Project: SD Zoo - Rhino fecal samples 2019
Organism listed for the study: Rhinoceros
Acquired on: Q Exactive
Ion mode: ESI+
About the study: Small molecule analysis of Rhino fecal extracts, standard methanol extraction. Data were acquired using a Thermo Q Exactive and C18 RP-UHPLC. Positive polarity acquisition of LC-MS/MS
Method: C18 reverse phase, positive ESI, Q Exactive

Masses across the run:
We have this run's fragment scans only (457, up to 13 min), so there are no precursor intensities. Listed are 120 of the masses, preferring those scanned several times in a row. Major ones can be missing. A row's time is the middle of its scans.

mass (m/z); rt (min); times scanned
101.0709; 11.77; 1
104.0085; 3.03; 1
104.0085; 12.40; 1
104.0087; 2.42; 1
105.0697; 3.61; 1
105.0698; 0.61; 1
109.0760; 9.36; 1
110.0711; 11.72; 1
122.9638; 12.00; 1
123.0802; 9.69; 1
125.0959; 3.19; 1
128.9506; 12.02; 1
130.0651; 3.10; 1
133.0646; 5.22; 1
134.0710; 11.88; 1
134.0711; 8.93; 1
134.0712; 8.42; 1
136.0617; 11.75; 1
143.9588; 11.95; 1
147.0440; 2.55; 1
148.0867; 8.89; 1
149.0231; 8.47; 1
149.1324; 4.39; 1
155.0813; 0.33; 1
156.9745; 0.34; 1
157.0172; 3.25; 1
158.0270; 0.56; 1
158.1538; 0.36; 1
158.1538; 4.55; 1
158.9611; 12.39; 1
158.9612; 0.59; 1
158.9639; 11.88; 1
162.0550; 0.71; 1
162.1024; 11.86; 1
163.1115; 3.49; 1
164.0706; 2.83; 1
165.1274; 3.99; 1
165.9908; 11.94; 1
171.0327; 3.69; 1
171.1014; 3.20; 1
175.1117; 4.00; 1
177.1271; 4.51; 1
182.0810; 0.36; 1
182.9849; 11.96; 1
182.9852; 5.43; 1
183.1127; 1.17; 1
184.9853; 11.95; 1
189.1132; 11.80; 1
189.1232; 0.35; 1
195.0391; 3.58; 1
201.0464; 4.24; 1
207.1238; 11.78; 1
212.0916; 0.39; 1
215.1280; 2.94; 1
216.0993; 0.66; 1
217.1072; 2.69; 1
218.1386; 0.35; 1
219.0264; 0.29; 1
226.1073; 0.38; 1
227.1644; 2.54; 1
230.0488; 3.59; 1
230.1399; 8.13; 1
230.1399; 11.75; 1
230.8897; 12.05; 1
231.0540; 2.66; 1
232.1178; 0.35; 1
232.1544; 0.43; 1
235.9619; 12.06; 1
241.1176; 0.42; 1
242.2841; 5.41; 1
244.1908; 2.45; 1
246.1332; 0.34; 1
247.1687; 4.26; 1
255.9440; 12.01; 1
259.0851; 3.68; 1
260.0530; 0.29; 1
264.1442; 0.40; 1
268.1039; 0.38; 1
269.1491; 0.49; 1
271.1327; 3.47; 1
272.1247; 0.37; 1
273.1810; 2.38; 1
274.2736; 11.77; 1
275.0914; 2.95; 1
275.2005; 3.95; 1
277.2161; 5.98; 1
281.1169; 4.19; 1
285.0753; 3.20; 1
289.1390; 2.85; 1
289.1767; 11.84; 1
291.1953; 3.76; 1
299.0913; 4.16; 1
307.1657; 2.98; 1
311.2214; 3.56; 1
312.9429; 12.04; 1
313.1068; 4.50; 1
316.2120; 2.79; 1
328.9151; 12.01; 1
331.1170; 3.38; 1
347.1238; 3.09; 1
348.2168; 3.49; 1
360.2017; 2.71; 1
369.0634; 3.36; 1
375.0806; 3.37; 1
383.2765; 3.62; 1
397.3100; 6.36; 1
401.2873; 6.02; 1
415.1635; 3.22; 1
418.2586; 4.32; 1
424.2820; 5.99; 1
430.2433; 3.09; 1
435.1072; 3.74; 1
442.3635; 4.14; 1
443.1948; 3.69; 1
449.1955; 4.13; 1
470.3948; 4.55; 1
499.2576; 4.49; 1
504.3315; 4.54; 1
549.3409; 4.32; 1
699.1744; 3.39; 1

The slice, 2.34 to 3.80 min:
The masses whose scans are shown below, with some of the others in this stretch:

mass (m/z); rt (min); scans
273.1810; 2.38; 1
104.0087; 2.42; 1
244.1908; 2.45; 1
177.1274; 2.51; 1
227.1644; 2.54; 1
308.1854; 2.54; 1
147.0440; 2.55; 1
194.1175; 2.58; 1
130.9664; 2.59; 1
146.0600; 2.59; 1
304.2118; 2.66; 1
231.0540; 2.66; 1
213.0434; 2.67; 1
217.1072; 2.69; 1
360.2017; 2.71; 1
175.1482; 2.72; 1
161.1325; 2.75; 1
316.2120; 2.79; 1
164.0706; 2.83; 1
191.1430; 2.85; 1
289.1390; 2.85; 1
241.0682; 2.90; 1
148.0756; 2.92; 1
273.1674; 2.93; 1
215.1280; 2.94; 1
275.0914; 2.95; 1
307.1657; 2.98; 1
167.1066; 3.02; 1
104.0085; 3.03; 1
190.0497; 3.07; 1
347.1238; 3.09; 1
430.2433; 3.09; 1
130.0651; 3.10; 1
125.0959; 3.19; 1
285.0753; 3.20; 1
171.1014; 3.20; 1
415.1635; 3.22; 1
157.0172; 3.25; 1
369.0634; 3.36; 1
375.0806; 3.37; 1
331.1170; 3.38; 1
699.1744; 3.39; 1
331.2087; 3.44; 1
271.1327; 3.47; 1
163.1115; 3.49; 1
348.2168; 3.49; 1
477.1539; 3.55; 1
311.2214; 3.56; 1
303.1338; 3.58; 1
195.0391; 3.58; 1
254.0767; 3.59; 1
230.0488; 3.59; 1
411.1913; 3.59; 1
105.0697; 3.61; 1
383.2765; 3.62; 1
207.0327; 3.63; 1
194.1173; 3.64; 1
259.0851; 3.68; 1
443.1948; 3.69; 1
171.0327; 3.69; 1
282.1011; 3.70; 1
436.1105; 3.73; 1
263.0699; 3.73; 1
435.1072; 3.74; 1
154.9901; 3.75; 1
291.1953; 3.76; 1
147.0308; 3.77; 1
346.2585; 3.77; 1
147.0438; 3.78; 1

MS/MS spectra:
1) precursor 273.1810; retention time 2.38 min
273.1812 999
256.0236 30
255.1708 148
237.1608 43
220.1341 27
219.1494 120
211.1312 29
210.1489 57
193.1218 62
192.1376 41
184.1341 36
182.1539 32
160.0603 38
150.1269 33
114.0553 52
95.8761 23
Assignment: C13H25N2O4+; most likely C13H24N2O4 as [M+H]+. No structure assigned.
Peak assignments:
273.1812 precursor
255.1708 C13H23N2O3+ (H2O lost)
220.1341 C13H18NO2+ (2 H2O + NH3 lost)
219.1494 C13H19N2O+ (3 H2O lost)
210.1489 C12H20NO2+ (CH5NO2 lost)
193.1218 C12H17O2+
192.1376 C12H18NO+
184.1341 C10H18NO2+ (C3H7NO2 lost)
182.1539 C11H20NO+ (C2H5NO3 lost)
160.0603 C6H10NO4+ (C7H15N lost)
150.1269 C10H16N+ (C3H9NO4 lost)
114.0553 C5H8NO2+ (C8H17NO2 lost)

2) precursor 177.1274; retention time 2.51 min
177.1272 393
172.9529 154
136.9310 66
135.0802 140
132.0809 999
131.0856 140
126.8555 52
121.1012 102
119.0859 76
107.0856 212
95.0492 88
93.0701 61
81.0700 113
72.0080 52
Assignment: Composition C12H17O+; not identified further.

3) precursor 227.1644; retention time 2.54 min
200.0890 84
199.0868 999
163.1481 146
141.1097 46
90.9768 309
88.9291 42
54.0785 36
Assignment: Ion formula probably C13H23O3+. Another ion of the same compound would help confirm this. Some main peaks are unassigned, so the spectrum may be mixed.

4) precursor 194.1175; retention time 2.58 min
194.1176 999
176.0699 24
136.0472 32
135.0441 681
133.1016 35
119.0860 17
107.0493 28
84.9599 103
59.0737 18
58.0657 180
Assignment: Tentatively (4-carboxyphenyl)methyl-trimethylazanium, C[N+](C)(C)Cc1ccc(C(=O)O)cc1 (C11H16NO2, [M]+).
Peak assignments:
194.1176 precursor
135.0441 C8H7O2+ (C3H9N lost)
133.1016 C10H13+ (CH3NO2 lost)
107.0493 C7H7O+ (C4H9NO lost)
58.0657 C3H8N+ (C8H8O2 lost)
Candidates for C11H16NO2 [M]+, with the chance of each:
(4-carboxyphenyl)methyl-trimethylazanium, C[N+](C)(C)Cc1ccc(C(=O)O)cc1, p=0.56
(3-carboxyphenyl)methyl-trimethylazanium, C[N+](C)(C)Cc1cccc(C(=O)O)c1, p=0.06
something else, p=0.38

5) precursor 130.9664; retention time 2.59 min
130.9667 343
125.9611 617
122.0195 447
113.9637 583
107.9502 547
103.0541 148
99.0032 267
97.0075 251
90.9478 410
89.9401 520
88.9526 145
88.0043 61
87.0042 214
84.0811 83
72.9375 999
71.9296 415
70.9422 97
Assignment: Reads as iron adduct ion (FeC2H5NO2+).

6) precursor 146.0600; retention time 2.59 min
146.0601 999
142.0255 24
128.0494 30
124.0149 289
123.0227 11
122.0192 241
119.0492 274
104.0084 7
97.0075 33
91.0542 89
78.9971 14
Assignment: Composition C9H8NO+; not identified further.

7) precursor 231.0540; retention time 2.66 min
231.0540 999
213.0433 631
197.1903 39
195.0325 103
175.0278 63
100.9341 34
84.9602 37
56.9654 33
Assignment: Likely metal adduct ion.

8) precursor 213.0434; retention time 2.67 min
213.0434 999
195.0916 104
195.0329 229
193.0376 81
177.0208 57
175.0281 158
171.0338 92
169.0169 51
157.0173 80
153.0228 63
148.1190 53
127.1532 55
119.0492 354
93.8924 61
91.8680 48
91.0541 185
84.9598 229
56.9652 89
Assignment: Reads as calcium adduct ion (CaC8H13O4+). A better scan would help confirm this.

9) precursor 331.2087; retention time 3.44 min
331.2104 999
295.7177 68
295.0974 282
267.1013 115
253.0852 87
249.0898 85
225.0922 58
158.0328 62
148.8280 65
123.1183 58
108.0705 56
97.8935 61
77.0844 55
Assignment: Composition C15H32NaO6+; not identified further. Another ion of the same compound would help confirm this.

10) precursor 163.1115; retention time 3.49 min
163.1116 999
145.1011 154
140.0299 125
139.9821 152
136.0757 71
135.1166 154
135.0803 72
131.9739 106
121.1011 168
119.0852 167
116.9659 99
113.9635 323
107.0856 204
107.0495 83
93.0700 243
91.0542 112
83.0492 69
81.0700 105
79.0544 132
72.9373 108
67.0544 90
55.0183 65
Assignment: Composition C11H15O+; not identified further.
Peak assignments:
163.1116 precursor
145.1011 C11H13+ (H2O lost)
135.1166 C10H15+ (CO lost)
135.0803 C9H11O+ (C2H4 lost)
121.1011 C9H13+ (C2H2O lost)
119.0852 C9H11+ (C2H4O lost)
107.0856 C8H11+ (C3H4O lost)
107.0495 C7H7O+ (C4H8 lost)
93.0700 C7H9+ (C4H6O lost)
91.0542 C7H7+ (C4H8O lost)
83.0492 C5H7O+ (C6H8 lost)
81.0700 C6H9+ (C5H6O lost)
79.0544 C6H7+ (C5H8O lost)
67.0544 C5H7+ (C6H8O lost)
55.0183 C3H3O+ (C8H12 lost)

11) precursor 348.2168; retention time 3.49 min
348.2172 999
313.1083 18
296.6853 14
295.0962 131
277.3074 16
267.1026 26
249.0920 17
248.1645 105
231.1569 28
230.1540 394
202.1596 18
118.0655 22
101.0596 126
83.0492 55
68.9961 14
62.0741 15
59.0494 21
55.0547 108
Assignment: Ion formula probably C20H30NO4+.
Peak assignments:
348.2172 precursor
248.1645 C15H22NO2+ (C5H8O2 lost)
230.1540 C15H20NO+ (C5H10O3 lost)
202.1596 C14H20N+ (C6H10O4 lost)
118.0655 C8H8N+
101.0596 C5H9O2+
83.0492 C5H7O+
59.0494 C3H7O+
55.0547 C4H7+
Candidates for C20H30NO4 [M]+, with the chance of each:
O=C(O)CCCCCCCC=Cc1cccc[n+]1CCCCC(=O)O (in silico), p=0.13
O=C(O)CCCCCCCC=Cc1ccc[n+](CCCCC(=O)O)c1 (in silico), p=0.04
something else, p=0.83

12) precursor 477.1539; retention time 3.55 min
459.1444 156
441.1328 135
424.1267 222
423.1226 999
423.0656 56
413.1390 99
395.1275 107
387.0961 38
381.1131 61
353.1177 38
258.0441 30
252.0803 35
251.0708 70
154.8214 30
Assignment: C27H25O8+; most likely C27H24O8 as [M+H]+. No structure assigned.
Peak assignments:
459.1444 C27H23O7+ (H2O lost)
441.1328 C27H21O6+ (2 H2O lost)
423.1226 C27H19O5+ (3 H2O lost)
413.1390 C26H21O5+ (CH2O2 + H2O lost)
395.1275 C26H19O4+
381.1131 C25H17O4+
251.0708 C16H11O3+

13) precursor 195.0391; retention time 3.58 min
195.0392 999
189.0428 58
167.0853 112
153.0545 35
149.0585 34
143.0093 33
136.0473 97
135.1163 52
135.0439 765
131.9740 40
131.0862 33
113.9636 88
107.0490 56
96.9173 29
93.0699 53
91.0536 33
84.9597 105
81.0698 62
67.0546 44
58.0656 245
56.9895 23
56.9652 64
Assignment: Unknown.

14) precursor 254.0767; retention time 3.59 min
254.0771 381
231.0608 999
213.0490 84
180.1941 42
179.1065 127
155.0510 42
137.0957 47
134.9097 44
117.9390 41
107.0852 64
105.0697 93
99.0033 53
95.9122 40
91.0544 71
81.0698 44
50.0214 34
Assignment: By mass alone: 107.0852 C8H11+, 105.0697 C8H9+.

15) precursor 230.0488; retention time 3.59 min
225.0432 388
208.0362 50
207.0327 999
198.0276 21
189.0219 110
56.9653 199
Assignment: Likely siloxane background ion.

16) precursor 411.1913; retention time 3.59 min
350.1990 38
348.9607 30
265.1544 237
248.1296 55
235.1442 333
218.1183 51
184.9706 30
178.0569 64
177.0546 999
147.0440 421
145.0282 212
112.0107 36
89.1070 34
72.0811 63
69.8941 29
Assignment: Likely COc1cc(C=CC(=O)NCCCCNC(=O)C=Cc2ccc(O)cc2)ccc1O (C23H26N2O5, [M+H]+).
Peak assignments:
265.1544 C14H21N2O3+ (C9H6O2 lost)
235.1442 C13H19N2O2+ (C10H8O3 lost)
218.1183 C13H16NO2+ (C10H11NO3 lost)
177.0546 C10H9O3+ feruloyl acylium
147.0440 C9H7O2+ coumaroyl acylium
145.0282 C9H5O2+
72.0811 C4H10N+
Candidates for C23H26N2O5 [M+H]+, with the chance of each:
COc1cc(C=CC(=O)NCCCCNC(=O)C=Cc2ccc(O)cc2)ccc1O, p=0.72
Coumaroyl feruloylputrescine, COc1cc(C=CC(=O)N(CCCCN)C(=O)C=Cc2ccc(O)cc2)ccc1O, p=0.04
something else, p=0.24

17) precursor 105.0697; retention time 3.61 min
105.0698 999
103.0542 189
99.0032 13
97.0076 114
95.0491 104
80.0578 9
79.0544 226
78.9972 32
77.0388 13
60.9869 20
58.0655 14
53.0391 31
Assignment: Composition C8H9+; not identified further.

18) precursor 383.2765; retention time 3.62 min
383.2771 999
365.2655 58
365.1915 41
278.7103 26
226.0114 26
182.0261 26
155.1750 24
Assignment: Ion formula probably C20H40NaO5+. A better scan would help confirm this.

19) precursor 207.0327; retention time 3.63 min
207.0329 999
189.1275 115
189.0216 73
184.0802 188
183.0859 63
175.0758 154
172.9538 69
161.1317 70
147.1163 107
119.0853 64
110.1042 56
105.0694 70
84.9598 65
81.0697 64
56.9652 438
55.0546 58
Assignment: Reads as calcium adduct ion (CaC9H11O3+).

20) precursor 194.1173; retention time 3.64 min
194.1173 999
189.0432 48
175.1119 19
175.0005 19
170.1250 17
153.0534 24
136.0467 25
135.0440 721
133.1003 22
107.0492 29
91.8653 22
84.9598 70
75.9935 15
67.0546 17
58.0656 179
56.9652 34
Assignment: Composition C11H16NO2+; not identified further. A better scan would help confirm this.
Peak assignments:
194.1173 precursor
135.0440 C8H7O2+ (C3H9N lost)
107.0492 C7H7O+ (C4H9NO lost)
58.0656 C3H8N+ (C8H8O2 lost)
Candidates for C11H16NO2 [M]+, with the chance of each:
(4-carboxyphenyl)methyl-trimethylazanium, C[N+](C)(C)Cc1ccc(C(=O)O)cc1, p=0.30
(3-carboxyphenyl)methyl-trimethylazanium, C[N+](C)(C)Cc1cccc(C(=O)O)c1, p=0.11
something else, p=0.59

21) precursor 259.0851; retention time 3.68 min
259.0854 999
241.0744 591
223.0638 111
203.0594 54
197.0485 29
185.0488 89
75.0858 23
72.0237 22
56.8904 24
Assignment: Likely metal adduct ion.

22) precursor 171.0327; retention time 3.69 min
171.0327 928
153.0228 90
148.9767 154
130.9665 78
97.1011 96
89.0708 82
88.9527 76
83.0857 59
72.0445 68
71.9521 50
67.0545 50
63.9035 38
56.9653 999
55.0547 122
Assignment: By mass alone: 67.0545 C5H7+, 55.0547 C4H7+.

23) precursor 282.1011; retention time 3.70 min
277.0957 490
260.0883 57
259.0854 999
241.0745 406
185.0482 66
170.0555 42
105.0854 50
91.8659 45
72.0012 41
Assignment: Likely metal adduct ion.

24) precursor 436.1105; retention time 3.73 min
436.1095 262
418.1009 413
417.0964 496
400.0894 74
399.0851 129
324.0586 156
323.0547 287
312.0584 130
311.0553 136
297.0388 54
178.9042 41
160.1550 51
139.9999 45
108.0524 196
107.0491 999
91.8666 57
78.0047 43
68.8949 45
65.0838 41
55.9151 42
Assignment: C24H19O8+; most likely C24H18O8 as [M+H]+. No structure assigned. The selected precursor is its M+1 isotope peak.

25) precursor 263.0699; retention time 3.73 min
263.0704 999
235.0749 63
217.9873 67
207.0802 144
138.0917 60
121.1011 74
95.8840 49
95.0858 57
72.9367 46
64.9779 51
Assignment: Ion formula probably C17H11O3+.

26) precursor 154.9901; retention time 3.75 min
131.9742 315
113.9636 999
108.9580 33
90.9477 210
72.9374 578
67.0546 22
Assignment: Likely inorganic or metal-containing ion.

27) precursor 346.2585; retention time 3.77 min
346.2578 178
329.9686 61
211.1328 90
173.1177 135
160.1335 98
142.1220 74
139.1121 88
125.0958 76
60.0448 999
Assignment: Ion formula probably C18H36NO5+. A better scan would help confirm this.
Peak assignments:
346.2578 precursor
173.1177 C9H17O3+ (C9H19NO2 lost)
160.1335 C8H18NO2+ (C10H18O3 lost)
142.1220 C8H16NO+
139.1121 C9H15O+
125.0958 C8H13O+
60.0448 C2H6NO+

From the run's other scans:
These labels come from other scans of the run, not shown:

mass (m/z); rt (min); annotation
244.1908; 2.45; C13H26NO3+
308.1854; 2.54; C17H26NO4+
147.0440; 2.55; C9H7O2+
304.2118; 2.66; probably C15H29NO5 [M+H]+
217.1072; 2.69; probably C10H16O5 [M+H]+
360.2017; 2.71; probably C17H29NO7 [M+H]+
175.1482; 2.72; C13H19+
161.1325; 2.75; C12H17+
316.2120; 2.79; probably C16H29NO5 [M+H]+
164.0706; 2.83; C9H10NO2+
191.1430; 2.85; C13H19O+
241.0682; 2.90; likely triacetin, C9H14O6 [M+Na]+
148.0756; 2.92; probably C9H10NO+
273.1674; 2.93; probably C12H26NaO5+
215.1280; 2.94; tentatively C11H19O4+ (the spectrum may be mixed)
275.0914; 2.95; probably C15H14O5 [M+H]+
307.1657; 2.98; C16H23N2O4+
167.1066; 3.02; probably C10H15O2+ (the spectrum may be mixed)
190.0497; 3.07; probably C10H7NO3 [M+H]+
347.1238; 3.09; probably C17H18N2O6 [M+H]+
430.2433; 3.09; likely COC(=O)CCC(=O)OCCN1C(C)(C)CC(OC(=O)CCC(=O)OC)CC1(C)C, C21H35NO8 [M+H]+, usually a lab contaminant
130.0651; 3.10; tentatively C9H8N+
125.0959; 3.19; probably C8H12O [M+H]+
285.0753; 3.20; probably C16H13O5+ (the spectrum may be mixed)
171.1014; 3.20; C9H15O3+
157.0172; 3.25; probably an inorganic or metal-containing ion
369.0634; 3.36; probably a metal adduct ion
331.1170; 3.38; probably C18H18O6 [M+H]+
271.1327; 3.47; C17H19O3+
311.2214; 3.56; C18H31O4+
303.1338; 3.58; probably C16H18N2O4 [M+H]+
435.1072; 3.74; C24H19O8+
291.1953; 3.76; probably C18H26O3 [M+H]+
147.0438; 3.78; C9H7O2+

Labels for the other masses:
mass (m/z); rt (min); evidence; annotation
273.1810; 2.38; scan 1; probably C13H24N2O4 [M+H]+
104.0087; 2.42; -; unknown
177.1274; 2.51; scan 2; probably C12H17O+
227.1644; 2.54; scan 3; tentatively C13H23O3+ (the spectrum may be mixed)
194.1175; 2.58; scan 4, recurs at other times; tentatively (4-carboxyphenyl)methyl-trimethylazanium, C11H16NO2 [M]+, usually a lab contaminant (perhaps background, or a peak's tail)
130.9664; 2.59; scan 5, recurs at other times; probably an iron adduct ion (perhaps background, or a peak's tail)
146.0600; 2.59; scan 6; probably C9H8NO+
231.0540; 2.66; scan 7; probably a metal adduct ion
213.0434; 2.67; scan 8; probably a calcium adduct ion
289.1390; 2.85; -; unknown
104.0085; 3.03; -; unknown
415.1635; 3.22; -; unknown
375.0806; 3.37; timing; probably [M+2Na-H]+ of the molecule that gives 331.1170 (C18H18O6)
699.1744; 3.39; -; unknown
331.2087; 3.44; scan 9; probably C15H32NaO6+
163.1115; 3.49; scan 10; C11H15O+
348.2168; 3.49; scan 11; tentatively C20H30NO4+
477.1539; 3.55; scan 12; probably C27H24O8 [M+H]+
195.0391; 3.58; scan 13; unknown
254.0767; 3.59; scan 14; unknown
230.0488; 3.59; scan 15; probably a siloxane background ion
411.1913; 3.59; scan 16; likely COc1cc(C=CC(=O)NCCCCNC(=O)C=Cc2ccc(O)cc2)ccc1O, C23H26N2O5 [M+H]+
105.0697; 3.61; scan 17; probably C8H9+
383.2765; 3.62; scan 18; tentatively C20H40NaO5+
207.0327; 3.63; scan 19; probably a calcium adduct ion
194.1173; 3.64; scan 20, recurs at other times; probably C11H16NO2+ (perhaps background, or a peak's tail)
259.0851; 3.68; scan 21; probably a metal adduct ion
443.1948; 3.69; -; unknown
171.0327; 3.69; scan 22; unknown
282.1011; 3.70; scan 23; probably a metal adduct ion
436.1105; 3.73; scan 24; perhaps an isotope peak of C24H19O8+
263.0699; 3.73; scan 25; tentatively C17H11O3+
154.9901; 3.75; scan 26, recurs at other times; probably an inorganic or metal-containing ion (perhaps background, or a peak's tail)
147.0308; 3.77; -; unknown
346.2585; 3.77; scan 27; tentatively C18H36NO5+

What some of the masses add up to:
- At 3.38 min, 2 masses probably come from one molecule, C18H18O6: 331.1170 [M+H]+ and 375.0806 [M+2Na-H]+.